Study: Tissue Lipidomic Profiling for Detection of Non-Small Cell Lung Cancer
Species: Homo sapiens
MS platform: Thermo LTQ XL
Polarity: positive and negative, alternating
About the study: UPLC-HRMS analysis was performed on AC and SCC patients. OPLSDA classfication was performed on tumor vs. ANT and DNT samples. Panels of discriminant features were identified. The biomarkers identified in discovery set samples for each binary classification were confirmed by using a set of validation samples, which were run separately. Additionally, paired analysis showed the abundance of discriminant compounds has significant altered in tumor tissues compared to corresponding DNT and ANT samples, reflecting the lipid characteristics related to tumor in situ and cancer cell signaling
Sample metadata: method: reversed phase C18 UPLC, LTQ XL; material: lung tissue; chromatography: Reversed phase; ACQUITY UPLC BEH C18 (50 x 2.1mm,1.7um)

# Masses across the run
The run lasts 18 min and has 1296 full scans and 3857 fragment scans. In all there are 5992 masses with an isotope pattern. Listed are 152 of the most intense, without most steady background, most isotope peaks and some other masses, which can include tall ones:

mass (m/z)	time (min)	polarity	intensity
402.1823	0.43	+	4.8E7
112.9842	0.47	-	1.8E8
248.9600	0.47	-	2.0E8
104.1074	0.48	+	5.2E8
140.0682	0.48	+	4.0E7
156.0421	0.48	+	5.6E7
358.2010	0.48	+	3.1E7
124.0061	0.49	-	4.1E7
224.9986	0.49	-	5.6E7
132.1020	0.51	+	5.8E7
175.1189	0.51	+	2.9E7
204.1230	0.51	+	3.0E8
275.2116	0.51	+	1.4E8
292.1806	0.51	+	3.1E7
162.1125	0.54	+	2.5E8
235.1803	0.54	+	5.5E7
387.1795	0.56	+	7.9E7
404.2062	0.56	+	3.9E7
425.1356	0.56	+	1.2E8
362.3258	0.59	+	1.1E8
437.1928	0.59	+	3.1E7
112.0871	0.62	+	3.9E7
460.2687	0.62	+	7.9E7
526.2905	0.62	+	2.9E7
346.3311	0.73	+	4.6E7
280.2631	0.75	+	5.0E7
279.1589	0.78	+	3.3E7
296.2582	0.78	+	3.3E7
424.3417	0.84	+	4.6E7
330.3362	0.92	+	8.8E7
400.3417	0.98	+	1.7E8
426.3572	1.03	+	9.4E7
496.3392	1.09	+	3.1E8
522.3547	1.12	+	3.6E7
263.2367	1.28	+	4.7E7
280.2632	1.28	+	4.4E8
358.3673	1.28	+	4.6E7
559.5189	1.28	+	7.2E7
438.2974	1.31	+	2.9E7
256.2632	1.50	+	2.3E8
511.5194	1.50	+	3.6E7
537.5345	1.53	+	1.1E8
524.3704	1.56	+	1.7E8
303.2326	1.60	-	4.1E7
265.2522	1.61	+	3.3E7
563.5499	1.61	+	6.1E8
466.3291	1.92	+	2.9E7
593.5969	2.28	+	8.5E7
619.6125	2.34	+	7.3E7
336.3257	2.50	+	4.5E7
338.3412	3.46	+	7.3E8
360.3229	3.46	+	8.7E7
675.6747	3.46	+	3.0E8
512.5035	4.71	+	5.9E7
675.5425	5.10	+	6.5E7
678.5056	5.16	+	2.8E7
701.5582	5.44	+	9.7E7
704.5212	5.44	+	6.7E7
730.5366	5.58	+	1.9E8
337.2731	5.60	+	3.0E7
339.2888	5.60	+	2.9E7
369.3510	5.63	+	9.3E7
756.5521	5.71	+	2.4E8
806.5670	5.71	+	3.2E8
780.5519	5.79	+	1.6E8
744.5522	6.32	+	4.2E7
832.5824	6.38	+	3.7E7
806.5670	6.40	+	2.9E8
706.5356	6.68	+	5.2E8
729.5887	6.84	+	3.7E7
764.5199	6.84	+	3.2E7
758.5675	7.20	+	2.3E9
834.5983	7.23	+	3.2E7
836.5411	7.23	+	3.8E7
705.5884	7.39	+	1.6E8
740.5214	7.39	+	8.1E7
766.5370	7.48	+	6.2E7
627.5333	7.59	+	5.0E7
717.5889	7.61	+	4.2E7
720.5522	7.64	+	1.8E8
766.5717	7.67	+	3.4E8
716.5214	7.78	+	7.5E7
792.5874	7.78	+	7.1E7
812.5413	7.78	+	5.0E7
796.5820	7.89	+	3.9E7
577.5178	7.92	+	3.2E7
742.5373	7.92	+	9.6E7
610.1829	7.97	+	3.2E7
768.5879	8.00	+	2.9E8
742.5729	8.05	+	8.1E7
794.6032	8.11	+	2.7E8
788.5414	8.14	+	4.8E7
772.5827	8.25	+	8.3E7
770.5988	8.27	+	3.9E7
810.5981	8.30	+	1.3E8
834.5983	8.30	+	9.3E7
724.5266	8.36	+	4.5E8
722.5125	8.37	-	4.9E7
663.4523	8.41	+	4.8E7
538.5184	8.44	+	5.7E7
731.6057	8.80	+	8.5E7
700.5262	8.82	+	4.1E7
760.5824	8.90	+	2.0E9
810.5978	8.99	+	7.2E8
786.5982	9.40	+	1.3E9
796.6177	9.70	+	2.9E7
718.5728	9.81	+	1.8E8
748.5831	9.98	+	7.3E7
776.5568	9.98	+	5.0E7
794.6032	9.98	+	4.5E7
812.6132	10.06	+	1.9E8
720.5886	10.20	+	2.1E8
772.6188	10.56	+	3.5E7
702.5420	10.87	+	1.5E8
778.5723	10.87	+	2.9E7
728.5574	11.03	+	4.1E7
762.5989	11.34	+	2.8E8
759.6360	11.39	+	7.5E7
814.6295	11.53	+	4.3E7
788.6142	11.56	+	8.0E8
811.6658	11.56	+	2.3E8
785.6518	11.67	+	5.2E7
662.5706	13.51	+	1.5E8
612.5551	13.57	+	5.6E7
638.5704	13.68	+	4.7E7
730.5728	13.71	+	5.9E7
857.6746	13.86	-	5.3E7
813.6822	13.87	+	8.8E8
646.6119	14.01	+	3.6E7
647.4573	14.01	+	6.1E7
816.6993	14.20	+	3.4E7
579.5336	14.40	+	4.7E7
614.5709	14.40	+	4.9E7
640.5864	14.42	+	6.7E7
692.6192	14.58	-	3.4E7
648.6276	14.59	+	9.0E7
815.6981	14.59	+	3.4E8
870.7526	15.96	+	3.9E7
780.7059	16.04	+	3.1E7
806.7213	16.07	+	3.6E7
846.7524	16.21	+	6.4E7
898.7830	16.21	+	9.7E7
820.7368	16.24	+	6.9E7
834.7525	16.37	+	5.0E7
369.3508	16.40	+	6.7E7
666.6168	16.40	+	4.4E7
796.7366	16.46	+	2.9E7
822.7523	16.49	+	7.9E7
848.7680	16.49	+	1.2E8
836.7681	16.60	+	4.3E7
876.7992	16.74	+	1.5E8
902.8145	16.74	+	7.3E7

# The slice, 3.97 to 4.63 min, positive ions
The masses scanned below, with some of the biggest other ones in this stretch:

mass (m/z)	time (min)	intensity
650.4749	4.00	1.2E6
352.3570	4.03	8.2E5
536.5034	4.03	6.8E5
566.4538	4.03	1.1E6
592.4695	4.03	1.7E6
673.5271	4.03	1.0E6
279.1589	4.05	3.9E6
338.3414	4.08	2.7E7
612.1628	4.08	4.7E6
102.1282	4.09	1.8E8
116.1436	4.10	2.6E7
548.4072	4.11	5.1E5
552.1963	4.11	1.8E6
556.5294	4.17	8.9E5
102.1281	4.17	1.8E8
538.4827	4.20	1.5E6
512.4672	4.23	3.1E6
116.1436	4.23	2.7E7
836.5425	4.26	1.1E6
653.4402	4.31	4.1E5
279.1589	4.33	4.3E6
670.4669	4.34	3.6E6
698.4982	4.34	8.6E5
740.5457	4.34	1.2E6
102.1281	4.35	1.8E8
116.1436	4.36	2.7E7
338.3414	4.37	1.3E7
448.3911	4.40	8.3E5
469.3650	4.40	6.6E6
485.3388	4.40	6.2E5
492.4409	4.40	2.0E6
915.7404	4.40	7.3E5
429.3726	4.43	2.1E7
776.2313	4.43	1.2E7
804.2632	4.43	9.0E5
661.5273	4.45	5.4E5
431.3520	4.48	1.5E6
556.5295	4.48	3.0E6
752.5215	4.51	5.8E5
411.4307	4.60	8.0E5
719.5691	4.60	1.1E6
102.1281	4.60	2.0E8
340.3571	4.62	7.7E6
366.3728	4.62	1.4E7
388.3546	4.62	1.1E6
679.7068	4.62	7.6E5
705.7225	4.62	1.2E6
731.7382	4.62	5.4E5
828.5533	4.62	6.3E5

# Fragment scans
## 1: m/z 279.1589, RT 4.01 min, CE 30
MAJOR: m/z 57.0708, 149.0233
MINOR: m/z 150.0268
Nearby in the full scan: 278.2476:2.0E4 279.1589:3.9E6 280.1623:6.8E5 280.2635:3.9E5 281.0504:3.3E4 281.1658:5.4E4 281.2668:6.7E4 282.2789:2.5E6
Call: Ion C16H23O4+, likely [M+H]+ of C16H22O4; structure open. (p = 1.00).
Peak assignments: m/z 57.0708 C4H9+; m/z 149.0233 C8H5O3+ (loss of C8H18O)

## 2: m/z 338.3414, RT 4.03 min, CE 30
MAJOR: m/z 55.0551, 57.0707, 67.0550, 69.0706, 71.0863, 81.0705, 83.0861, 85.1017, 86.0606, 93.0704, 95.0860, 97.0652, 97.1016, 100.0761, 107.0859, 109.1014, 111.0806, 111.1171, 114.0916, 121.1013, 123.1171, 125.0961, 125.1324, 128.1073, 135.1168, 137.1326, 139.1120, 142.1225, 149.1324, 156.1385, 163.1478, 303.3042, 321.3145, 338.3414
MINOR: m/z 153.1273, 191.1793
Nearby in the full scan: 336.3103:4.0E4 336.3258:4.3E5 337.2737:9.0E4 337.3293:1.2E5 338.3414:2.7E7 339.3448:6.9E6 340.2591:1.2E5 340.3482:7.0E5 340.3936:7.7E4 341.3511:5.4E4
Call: Ion C22H44NO+, likely [M+H]+ of C22H43NO; structure open. (p = 0.95).
Peak assignments: m/z 55.0551 C4H7+; m/z 57.0707 C4H9+; m/z 67.0550 C5H7+; m/z 69.0706 C5H9+; m/z 71.0863 C5H11+; m/z 81.0705 C6H9+; m/z 83.0861 C6H11+; m/z 85.1017 C6H13+; m/z 86.0606 C4H8NO+; m/z 93.0704 C7H9+; m/z 95.0860 C7H11+; m/z 97.0652 C6H9O+; m/z 97.1016 C7H13+; m/z 100.0761 C5H10NO+; m/z 107.0859 C8H11+; m/z 109.1014 C8H13+; m/z 111.0806 C7H11O+; m/z 111.1171 C8H15+; m/z 114.0916 C6H12NO+; m/z 121.1013 C9H13+; m/z 123.1171 C9H15+; m/z 125.0961 C8H13O+; m/z 125.1324 C9H17+; m/z 128.1073 C7H14NO+; m/z 135.1168 C10H15+; m/z 137.1326 C10H17+; m/z 139.1120 C9H15O+ (loss of C13H29N); m/z 142.1225 C8H16NO+ (loss of C14H28); m/z 149.1324 C11H17+; m/z 153.1273 C10H17O+ (loss of C12H27N); m/z 156.1385 C9H18NO+ (loss of C13H26); m/z 163.1478 C12H19+; m/z 303.3042 C22H39+ (loss of H2O + NH3); m/z 321.3145 C22H41O+ (loss of NH3); m/z 338.3414 C22H44NO+ (precursor)

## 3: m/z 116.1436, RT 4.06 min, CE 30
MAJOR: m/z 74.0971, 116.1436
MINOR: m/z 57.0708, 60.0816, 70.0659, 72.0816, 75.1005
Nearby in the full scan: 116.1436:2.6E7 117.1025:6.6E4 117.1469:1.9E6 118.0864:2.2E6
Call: Ion C7H18N+, likely [M+H]+ of C7H17N; structure open. (p = 0.89).
Ranked candidates for C7H17N [M+H]+: Butylisopropylamine, CCCCNC(C)C: 0.09; methanidyl(dipropyl)azanium, [CH2-][NH+](CCC)CCC: 0.03; something else: 0.88
Peak assignments: m/z 60.0816 C3H10N+ (loss of C4H8); m/z 72.0816 C4H10N+ (loss of C3H8); m/z 74.0971 C4H12N+ (loss of C3H6); m/z 116.1436 C7H18N+ (precursor)

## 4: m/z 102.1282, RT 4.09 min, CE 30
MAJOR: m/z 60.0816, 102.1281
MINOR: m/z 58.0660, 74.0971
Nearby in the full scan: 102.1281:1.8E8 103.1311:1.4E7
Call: Ion formula probably C6H16N+. The call may need more than this one scan. (p = 0.79).
Peak assignments: m/z 60.0816 C3H10N+ (loss of C3H6); m/z 74.0971 C4H12N+ (loss of C2H4); m/z 102.1281 C6H16N+ (precursor)

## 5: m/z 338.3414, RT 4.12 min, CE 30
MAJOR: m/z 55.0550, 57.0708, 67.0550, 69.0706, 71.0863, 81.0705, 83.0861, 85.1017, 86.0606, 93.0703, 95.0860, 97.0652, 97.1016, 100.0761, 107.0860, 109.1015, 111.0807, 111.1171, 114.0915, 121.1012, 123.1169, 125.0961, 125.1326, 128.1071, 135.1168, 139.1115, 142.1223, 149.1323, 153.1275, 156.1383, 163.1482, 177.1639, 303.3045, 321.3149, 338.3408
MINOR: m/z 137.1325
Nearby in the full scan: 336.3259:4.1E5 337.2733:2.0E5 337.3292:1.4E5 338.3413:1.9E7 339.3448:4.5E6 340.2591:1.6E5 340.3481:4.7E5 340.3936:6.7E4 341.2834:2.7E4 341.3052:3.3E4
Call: Ion C22H44NO+, likely [M+H]+ of C22H43NO; structure open. (p = 0.95).
Peak assignments: m/z 55.0550 C4H7+; m/z 57.0708 C4H9+; m/z 67.0550 C5H7+; m/z 69.0706 C5H9+; m/z 71.0863 C5H11+; m/z 81.0705 C6H9+; m/z 83.0861 C6H11+; m/z 85.1017 C6H13+; m/z 86.0606 C4H8NO+; m/z 93.0703 C7H9+; m/z 95.0860 C7H11+; m/z 97.0652 C6H9O+; m/z 97.1016 C7H13+; m/z 100.0761 C5H10NO+; m/z 107.0860 C8H11+; m/z 109.1015 C8H13+; m/z 111.0807 C7H11O+; m/z 111.1171 C8H15+; m/z 114.0915 C6H12NO+; m/z 121.1012 C9H13+; m/z 123.1169 C9H15+; m/z 125.0961 C8H13O+; m/z 125.1326 C9H17+; m/z 128.1071 C7H14NO+; m/z 135.1168 C10H15+; m/z 137.1325 C10H17+; m/z 139.1115 C9H15O+ (loss of C13H29N); m/z 142.1223 C8H16NO+ (loss of C14H28); m/z 149.1323 C11H17+; m/z 153.1275 C10H17O+ (loss of C12H27N); m/z 156.1383 C9H18NO+ (loss of C13H26); m/z 163.1482 C12H19+; m/z 177.1639 C13H21+; m/z 303.3045 C22H39+ (loss of H2O + NH3); m/z 321.3149 C22H41O+ (loss of NH3); m/z 338.3408 C22H44NO+ (precursor)

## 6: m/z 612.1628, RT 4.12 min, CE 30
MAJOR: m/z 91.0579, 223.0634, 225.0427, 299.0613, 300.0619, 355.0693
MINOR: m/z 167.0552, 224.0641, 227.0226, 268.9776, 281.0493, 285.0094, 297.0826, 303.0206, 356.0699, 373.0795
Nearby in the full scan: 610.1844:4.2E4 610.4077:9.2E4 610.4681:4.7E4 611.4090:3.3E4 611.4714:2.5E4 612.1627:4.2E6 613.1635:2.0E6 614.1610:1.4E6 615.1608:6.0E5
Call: Reads as siloxane background ion. (p = 0.95)

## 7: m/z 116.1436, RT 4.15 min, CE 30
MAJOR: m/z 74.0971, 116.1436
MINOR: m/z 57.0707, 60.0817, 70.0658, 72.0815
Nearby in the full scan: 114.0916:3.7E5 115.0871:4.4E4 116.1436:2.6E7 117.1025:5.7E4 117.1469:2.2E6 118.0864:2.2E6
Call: Ion C7H18N+, likely [M+H]+ of C7H17N; structure open. (p = 0.89).
Ranked candidates for C7H17N [M+H]+: Butylisopropylamine, CCCCNC(C)C: 0.09; methanidyl(dipropyl)azanium, [CH2-][NH+](CCC)CCC: 0.03; something else: 0.88
Peak assignments: m/z 74.0971 C4H12N+ (loss of C3H6); m/z 116.1436 C7H18N+ (precursor)

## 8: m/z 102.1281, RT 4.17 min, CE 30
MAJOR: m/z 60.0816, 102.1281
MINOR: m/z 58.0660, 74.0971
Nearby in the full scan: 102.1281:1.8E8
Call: Ion formula probably C6H16N+. The call may need more than this one scan. (p = 0.80).
Peak assignments: m/z 60.0816 C3H10N+ (loss of C3H6); m/z 74.0971 C4H12N+ (loss of C2H4); m/z 102.1281 C6H16N+ (precursor)

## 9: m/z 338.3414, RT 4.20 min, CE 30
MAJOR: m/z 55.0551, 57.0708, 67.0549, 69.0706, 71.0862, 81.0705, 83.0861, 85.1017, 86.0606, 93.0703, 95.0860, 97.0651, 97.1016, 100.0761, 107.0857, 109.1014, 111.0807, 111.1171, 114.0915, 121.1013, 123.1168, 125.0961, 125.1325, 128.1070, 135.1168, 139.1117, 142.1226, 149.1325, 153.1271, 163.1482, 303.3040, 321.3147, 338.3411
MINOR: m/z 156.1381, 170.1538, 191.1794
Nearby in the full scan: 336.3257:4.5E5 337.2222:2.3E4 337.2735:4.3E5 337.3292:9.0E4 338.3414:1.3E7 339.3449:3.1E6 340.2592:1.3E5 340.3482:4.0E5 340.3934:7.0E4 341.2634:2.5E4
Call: Ion C22H44NO+, likely [M+H]+ of C22H43NO; structure open. (p = 0.95). Likely class: Fatty Acyls.
Peak assignments: m/z 55.0551 C4H7+; m/z 57.0708 C4H9+; m/z 67.0549 C5H7+; m/z 69.0706 C5H9+; m/z 71.0862 C5H11+; m/z 81.0705 C6H9+; m/z 83.0861 C6H11+; m/z 85.1017 C6H13+; m/z 86.0606 C4H8NO+; m/z 93.0703 C7H9+; m/z 95.0860 C7H11+; m/z 97.0651 C6H9O+; m/z 97.1016 C7H13+; m/z 100.0761 C5H10NO+; m/z 107.0857 C8H11+; m/z 109.1014 C8H13+; m/z 111.0807 C7H11O+; m/z 111.1171 C8H15+; m/z 114.0915 C6H12NO+; m/z 121.1013 C9H13+; m/z 123.1168 C9H15+; m/z 125.0961 C8H13O+; m/z 125.1325 C9H17+; m/z 128.1070 C7H14NO+; m/z 135.1168 C10H15+; m/z 139.1117 C9H15O+ (loss of C13H29N); m/z 142.1226 C8H16NO+ (loss of C14H28); m/z 149.1325 C11H17+; m/z 153.1271 C10H17O+ (loss of C12H27N); m/z 156.1381 C9H18NO+ (loss of C13H26); m/z 163.1482 C12H19+; m/z 170.1538 C10H20NO+ (loss of C12H24); m/z 303.3040 C22H39+ (loss of H2O + NH3); m/z 321.3147 C22H41O+ (loss of NH3); m/z 338.3411 C22H44NO+ (precursor)

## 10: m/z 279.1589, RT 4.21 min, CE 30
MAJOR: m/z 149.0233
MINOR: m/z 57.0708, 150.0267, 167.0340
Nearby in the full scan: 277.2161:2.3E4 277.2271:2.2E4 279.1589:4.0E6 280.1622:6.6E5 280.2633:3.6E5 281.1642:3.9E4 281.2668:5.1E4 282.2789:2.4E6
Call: Ion C16H23O4+, likely [M+H]+ of C16H22O4; structure open. (p = 1.00).
Peak assignments: m/z 57.0708 C4H9+; m/z 149.0233 C8H5O3+ (loss of C8H18O)

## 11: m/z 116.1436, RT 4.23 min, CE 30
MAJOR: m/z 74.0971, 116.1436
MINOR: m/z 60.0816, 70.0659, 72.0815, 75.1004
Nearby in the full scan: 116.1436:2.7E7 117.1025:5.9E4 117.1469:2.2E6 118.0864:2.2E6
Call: Ion C7H18N+, likely [M+H]+ of C7H17N; structure open. (p = 0.89).
Ranked candidates for C7H17N [M+H]+: Butylisopropylamine, CCCCNC(C)C: 0.09; methanidyl(dipropyl)azanium, [CH2-][NH+](CCC)CCC: 0.03; something else: 0.88
Peak assignments: m/z 74.0971 C4H12N+ (loss of C3H6); m/z 116.1436 C7H18N+ (precursor)

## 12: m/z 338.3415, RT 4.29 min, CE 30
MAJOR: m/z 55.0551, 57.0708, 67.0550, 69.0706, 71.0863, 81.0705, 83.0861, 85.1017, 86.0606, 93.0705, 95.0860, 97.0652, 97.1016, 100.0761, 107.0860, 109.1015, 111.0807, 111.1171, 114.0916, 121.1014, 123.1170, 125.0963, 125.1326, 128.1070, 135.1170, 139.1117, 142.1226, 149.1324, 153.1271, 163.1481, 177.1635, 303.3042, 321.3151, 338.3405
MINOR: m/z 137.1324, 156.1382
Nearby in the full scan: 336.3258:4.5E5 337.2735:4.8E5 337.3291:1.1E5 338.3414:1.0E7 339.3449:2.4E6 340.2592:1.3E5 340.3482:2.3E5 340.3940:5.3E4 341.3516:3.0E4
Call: Ion C22H44NO+, likely [M+H]+ of C22H43NO; structure open. (p = 0.95).
Peak assignments: m/z 55.0551 C4H7+; m/z 57.0708 C4H9+; m/z 67.0550 C5H7+; m/z 69.0706 C5H9+; m/z 71.0863 C5H11+; m/z 81.0705 C6H9+; m/z 83.0861 C6H11+; m/z 85.1017 C6H13+; m/z 86.0606 C4H8NO+; m/z 93.0705 C7H9+; m/z 95.0860 C7H11+; m/z 97.0652 C6H9O+; m/z 97.1016 C7H13+; m/z 100.0761 C5H10NO+; m/z 107.0860 C8H11+; m/z 109.1015 C8H13+; m/z 111.0807 C7H11O+; m/z 111.1171 C8H15+; m/z 114.0916 C6H12NO+; m/z 121.1014 C9H13+; m/z 123.1170 C9H15+; m/z 125.0963 C8H13O+; m/z 125.1326 C9H17+; m/z 128.1070 C7H14NO+; m/z 135.1170 C10H15+; m/z 137.1324 C10H17+; m/z 139.1117 C9H15O+ (loss of C13H29N); m/z 142.1226 C8H16NO+ (loss of C14H28); m/z 149.1324 C11H17+; m/z 153.1271 C10H17O+ (loss of C12H27N); m/z 156.1382 C9H18NO+ (loss of C13H26); m/z 163.1481 C12H19+; m/z 177.1635 C13H21+; m/z 303.3042 C22H39+ (loss of H2O + NH3); m/z 321.3151 C22H41O+ (loss of NH3); m/z 338.3405 C22H44NO+ (precursor)

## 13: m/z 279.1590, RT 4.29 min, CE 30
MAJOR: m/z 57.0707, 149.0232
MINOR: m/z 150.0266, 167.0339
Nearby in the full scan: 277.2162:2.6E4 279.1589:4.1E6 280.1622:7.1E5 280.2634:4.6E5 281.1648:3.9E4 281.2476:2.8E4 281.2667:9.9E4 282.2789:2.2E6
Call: Ion C16H23O4+, likely [M+H]+ of C16H22O4; structure open. (p = 1.00).
Peak assignments: m/z 57.0707 C4H9+; m/z 149.0232 C8H5O3+ (loss of C8H18O)

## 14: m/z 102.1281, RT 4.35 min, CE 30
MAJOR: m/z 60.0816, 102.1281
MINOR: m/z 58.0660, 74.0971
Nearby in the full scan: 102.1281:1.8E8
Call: Ion formula probably C6H16N+. The call may need more than this one scan. (p = 0.79).
Peak assignments: m/z 60.0816 C3H10N+ (loss of C3H6); m/z 74.0971 C4H12N+ (loss of C2H4); m/z 102.1281 C6H16N+ (precursor)

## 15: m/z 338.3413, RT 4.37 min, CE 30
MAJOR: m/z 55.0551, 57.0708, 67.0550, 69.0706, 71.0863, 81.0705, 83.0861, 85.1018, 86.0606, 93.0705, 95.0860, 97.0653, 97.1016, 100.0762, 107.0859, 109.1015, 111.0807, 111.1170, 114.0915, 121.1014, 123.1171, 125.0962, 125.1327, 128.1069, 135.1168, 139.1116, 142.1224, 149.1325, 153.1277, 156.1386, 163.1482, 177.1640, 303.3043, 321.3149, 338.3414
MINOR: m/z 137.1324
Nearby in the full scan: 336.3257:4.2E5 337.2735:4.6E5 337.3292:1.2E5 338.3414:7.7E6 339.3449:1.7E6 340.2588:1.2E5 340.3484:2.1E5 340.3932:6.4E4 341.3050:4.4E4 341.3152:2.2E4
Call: Ion C22H44NO+, likely [M+H]+ of C22H43NO; structure open. (p = 0.95).
Peak assignments: m/z 55.0551 C4H7+; m/z 57.0708 C4H9+; m/z 67.0550 C5H7+; m/z 69.0706 C5H9+; m/z 71.0863 C5H11+; m/z 81.0705 C6H9+; m/z 83.0861 C6H11+; m/z 85.1018 C6H13+; m/z 86.0606 C4H8NO+; m/z 93.0705 C7H9+; m/z 95.0860 C7H11+; m/z 97.0653 C6H9O+; m/z 97.1016 C7H13+; m/z 100.0762 C5H10NO+; m/z 107.0859 C8H11+; m/z 109.1015 C8H13+; m/z 111.0807 C7H11O+; m/z 111.1170 C8H15+; m/z 114.0915 C6H12NO+; m/z 121.1014 C9H13+; m/z 123.1171 C9H15+; m/z 125.0962 C8H13O+; m/z 125.1327 C9H17+; m/z 128.1069 C7H14NO+; m/z 135.1168 C10H15+; m/z 137.1324 C10H17+; m/z 139.1116 C9H15O+ (loss of C13H29N); m/z 142.1224 C8H16NO+ (loss of C14H28); m/z 149.1325 C11H17+; m/z 153.1277 C10H17O+ (loss of C12H27N); m/z 156.1386 C9H18NO+ (loss of C13H26); m/z 163.1482 C12H19+; m/z 177.1640 C13H21+; m/z 303.3043 C22H39+ (loss of H2O + NH3); m/z 321.3149 C22H41O+ (loss of NH3); m/z 338.3414 C22H44NO+ (precursor)

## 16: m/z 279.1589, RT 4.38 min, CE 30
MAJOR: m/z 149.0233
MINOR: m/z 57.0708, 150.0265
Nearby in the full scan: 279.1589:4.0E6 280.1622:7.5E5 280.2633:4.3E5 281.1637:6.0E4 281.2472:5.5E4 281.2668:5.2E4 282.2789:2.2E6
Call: Ion C16H23O4+, likely [M+H]+ of C16H22O4; structure open. (p = 1.00).
Peak assignments: m/z 57.0708 C4H9+; m/z 149.0233 C8H5O3+ (loss of C8H18O)

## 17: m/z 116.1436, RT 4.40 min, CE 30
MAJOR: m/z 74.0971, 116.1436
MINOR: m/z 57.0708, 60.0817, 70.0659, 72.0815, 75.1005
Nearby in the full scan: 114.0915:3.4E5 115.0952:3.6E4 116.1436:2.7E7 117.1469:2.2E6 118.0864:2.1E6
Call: Ion formula probably C7H18N+. The call may need more than this one scan. (p = 0.79).
Ranked candidates for C7H17N [M+H]+: Butylisopropylamine, CCCCNC(C)C: 0.12; something else: 0.88
Peak assignments: m/z 74.0971 C4H12N+ (loss of C3H6); m/z 116.1436 C7H18N+ (precursor)

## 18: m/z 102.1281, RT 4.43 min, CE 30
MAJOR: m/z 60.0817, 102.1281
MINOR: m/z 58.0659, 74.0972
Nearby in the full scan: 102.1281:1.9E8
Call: Ion formula probably C6H16N+. The call may need more than this one scan. (p = 0.79).
Peak assignments: m/z 60.0817 C3H10N+ (loss of C3H6); m/z 74.0972 C4H12N+ (loss of C2H4); m/z 102.1281 C6H16N+ (precursor)

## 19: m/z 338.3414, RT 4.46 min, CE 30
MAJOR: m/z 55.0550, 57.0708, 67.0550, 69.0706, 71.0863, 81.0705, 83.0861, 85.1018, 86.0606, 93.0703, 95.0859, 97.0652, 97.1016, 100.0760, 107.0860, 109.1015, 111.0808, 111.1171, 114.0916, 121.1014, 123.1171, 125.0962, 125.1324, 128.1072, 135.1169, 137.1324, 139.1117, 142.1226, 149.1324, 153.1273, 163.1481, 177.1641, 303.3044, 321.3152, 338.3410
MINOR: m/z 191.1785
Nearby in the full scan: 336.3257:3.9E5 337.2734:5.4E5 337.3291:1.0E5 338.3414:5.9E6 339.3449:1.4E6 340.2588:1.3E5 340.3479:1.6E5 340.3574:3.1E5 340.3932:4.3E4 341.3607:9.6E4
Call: Ion C22H44NO+, likely [M+H]+ of C22H43NO; structure open. (p = 0.95). Likely class: Fatty Acyls.
Peak assignments: m/z 55.0550 C4H7+; m/z 57.0708 C4H9+; m/z 67.0550 C5H7+; m/z 69.0706 C5H9+; m/z 71.0863 C5H11+; m/z 81.0705 C6H9+; m/z 83.0861 C6H11+; m/z 85.1018 C6H13+; m/z 86.0606 C4H8NO+; m/z 93.0703 C7H9+; m/z 95.0859 C7H11+; m/z 97.0652 C6H9O+; m/z 97.1016 C7H13+; m/z 100.0760 C5H10NO+; m/z 107.0860 C8H11+; m/z 109.1015 C8H13+; m/z 111.0808 C7H11O+; m/z 111.1171 C8H15+; m/z 114.0916 C6H12NO+; m/z 121.1014 C9H13+; m/z 123.1171 C9H15+; m/z 125.0962 C8H13O+; m/z 125.1324 C9H17+; m/z 128.1072 C7H14NO+; m/z 135.1169 C10H15+; m/z 137.1324 C10H17+; m/z 139.1117 C9H15O+ (loss of C13H29N); m/z 142.1226 C8H16NO+ (loss of C14H28); m/z 149.1324 C11H17+; m/z 153.1273 C10H17O+ (loss of C12H27N); m/z 163.1481 C12H19+; m/z 177.1641 C13H21+; m/z 303.3044 C22H39+ (loss of H2O + NH3); m/z 321.3152 C22H41O+ (loss of NH3); m/z 338.3410 C22H44NO+ (precursor)

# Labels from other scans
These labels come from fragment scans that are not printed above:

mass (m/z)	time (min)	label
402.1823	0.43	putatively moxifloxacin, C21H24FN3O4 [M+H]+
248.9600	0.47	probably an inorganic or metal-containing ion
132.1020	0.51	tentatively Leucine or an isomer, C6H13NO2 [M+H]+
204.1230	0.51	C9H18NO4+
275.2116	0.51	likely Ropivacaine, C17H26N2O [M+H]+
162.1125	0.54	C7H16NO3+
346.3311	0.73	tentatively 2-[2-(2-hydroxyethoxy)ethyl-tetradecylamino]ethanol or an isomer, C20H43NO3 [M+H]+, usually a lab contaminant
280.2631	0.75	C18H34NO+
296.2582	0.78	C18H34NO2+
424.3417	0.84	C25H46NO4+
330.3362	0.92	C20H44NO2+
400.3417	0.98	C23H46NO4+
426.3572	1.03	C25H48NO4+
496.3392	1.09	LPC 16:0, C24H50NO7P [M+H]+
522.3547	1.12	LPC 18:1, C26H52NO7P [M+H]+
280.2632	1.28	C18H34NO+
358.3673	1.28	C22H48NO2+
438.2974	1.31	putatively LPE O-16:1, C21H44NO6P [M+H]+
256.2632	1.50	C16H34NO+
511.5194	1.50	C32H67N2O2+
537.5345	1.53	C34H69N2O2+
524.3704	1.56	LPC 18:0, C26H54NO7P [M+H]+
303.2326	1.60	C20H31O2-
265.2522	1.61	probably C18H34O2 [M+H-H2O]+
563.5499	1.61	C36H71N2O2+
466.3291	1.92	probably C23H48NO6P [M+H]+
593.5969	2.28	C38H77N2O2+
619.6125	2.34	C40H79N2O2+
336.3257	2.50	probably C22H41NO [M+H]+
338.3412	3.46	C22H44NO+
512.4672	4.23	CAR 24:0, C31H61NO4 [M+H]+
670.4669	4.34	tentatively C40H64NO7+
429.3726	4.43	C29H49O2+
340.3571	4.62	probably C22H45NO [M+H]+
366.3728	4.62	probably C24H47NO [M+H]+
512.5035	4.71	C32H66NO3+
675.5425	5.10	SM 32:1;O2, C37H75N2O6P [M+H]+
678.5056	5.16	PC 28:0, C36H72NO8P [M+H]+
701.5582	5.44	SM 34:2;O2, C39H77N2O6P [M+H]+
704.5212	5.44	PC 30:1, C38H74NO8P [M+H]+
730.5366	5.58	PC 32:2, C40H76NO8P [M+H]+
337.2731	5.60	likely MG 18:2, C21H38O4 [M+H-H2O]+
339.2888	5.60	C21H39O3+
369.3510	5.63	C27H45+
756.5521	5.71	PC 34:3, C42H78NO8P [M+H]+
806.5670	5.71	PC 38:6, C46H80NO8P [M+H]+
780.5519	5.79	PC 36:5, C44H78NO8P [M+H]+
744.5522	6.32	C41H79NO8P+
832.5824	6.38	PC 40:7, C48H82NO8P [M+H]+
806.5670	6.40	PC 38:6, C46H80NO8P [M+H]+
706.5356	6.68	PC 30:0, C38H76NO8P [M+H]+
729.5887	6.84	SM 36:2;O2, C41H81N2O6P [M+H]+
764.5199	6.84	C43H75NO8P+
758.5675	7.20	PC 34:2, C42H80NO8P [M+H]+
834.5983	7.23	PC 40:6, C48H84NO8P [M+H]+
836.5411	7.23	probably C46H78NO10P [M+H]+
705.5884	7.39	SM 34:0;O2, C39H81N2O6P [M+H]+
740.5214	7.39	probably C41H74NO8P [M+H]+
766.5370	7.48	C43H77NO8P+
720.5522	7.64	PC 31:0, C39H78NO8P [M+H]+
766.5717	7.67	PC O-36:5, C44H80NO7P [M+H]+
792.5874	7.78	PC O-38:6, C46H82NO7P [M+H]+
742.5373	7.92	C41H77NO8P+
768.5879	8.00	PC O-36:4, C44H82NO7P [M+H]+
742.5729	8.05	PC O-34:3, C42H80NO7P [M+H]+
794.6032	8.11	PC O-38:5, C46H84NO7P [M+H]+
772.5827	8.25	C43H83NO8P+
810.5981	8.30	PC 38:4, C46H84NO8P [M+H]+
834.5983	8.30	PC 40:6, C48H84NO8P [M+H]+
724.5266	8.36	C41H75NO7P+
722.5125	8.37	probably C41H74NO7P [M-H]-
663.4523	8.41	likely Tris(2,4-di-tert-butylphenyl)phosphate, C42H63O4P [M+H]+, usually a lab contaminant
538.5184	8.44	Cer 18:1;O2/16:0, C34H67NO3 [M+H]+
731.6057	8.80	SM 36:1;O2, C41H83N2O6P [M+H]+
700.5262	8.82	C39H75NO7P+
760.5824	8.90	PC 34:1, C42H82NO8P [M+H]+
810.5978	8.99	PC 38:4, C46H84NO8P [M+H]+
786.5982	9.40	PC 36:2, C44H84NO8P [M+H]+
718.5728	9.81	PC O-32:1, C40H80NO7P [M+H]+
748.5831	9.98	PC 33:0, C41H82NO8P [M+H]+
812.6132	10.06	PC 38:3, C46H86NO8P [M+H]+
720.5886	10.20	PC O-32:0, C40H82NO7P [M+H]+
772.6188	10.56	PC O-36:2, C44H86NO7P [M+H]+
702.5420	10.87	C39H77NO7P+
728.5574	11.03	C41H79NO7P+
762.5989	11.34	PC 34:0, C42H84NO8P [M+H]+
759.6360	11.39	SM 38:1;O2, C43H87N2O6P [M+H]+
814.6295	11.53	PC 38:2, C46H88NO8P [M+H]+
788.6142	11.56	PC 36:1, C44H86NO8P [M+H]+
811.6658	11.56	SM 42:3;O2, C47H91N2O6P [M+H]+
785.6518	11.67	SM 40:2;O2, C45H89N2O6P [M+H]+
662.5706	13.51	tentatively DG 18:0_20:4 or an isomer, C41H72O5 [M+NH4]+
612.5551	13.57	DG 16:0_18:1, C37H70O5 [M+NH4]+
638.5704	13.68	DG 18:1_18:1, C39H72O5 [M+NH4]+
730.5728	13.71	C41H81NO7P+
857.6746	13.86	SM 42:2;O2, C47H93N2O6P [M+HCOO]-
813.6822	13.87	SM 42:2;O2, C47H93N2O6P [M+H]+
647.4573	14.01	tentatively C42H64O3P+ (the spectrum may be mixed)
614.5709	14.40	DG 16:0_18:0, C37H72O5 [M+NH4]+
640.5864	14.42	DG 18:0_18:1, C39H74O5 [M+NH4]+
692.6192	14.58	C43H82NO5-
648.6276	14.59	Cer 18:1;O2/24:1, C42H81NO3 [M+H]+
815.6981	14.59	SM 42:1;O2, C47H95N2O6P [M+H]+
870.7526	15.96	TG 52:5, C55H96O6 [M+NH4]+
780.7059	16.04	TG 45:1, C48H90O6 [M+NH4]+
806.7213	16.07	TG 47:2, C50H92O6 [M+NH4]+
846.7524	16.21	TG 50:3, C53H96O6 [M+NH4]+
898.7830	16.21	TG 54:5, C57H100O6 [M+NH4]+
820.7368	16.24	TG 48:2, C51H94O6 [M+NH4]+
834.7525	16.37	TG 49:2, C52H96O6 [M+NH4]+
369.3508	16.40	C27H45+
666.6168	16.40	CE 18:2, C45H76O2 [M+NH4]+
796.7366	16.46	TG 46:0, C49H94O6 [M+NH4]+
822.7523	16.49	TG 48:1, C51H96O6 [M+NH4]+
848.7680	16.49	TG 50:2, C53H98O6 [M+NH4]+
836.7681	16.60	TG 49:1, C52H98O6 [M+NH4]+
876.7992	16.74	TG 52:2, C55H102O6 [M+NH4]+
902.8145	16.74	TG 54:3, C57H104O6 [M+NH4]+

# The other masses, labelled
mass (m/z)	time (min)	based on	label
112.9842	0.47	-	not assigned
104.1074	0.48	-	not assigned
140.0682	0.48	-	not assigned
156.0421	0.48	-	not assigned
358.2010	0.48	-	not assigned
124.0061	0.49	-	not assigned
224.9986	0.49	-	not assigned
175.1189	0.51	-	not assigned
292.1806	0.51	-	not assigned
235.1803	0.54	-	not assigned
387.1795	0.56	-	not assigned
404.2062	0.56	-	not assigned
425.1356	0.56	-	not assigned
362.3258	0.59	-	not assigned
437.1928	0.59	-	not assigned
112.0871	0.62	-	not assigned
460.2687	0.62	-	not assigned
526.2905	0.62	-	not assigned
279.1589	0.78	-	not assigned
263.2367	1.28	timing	probably [M+H-NH3]+ of the molecule that gives 280.2632 (C18H33NO)
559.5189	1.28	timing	probably [2M+H]+ of the molecule that gives 280.2632 (C18H33NO)
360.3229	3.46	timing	probably [M+Na]+ of the molecule that gives 338.3412 (C22H43NO)
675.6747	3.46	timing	probably [2M+H]+ of the molecule that gives 338.3412 (C22H43NO)
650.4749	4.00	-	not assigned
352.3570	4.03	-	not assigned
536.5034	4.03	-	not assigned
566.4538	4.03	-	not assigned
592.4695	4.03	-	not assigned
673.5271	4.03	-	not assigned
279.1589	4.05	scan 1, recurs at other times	probably C16H22O4 [M+H]+ (perhaps background, or a peak's tail)
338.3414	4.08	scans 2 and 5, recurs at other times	probably C22H43NO [M+H]+ (perhaps background, or a peak's tail)
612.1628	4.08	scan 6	probably a siloxane background ion
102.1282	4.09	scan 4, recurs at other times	tentatively C6H16N+ (perhaps background, or a peak's tail)
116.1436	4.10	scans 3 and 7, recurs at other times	probably C7H17N [M+H]+ (perhaps background, or a peak's tail)
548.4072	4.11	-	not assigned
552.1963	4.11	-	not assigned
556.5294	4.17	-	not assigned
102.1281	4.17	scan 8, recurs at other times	tentatively C6H16N+ (perhaps background, or a peak's tail)
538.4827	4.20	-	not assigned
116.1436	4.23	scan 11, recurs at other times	probably C7H17N [M+H]+ (perhaps background, or a peak's tail)
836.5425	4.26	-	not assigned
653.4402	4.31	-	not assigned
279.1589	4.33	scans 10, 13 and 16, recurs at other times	probably C16H22O4 [M+H]+ (perhaps background, or a peak's tail)
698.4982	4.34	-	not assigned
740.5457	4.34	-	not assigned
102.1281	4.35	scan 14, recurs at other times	tentatively C6H16N+ (perhaps background, or a peak's tail)
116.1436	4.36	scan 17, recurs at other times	tentatively C7H18N+ (perhaps background, or a peak's tail)
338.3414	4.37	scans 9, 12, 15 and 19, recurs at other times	probably C22H43NO [M+H]+ (perhaps background, or a peak's tail)
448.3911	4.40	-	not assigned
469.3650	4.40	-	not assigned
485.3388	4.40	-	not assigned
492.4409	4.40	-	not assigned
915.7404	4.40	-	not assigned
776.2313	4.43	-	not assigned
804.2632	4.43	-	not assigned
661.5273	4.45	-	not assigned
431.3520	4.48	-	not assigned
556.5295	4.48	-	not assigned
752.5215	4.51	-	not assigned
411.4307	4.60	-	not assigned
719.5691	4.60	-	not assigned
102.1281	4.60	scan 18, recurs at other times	tentatively C6H16N+ (perhaps background, or a peak's tail)
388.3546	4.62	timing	probably [M+Na]+ of the molecule that gives 366.3728 (C24H47NO)
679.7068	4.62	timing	probably [2M+H]+ of the molecule that gives 340.3571 (C22H45NO)
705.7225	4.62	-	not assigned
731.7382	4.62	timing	probably [2M+H]+ of the molecule that gives 366.3728 (C24H47NO)
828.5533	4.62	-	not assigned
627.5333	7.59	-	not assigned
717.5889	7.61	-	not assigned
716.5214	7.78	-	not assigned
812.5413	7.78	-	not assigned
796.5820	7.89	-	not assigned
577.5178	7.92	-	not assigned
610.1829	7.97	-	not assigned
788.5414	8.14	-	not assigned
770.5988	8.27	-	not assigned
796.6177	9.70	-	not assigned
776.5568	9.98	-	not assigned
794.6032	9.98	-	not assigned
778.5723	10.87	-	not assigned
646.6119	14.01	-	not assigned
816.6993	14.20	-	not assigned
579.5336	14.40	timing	probably [M+H-H2O]+ of the molecule that gives 614.5709 (DG 16:0_18:0)

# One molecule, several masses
- At 1.28 min, 3 masses probably come from one molecule, C18H33NO: 280.2632 [M+H]+, 559.5189 [2M+H]+ and 263.2367 [M+H-NH3]+.
- At 3.46 min, 3 masses probably come from one molecule, C22H43NO: 338.3412 [M+H]+, 360.3229 [M+Na]+ and 675.6747 [2M+H]+.
- At 4.62 min, 3 masses probably come from one molecule, C24H47NO: 366.3728 [M+H]+, 388.3546 [M+Na]+ and 731.7382 [2M+H]+.
- At 4.62 min, 2 masses probably come from one molecule, C22H45NO: 340.3571 [M+H]+ and 679.7068 [2M+H]+.
- At 14.40 min, 2 masses probably come from one molecule, DG 16:0_18:0 (C37H72O5): 614.5709 [M+NH4]+ and 579.5336 [M+H-H2O]+.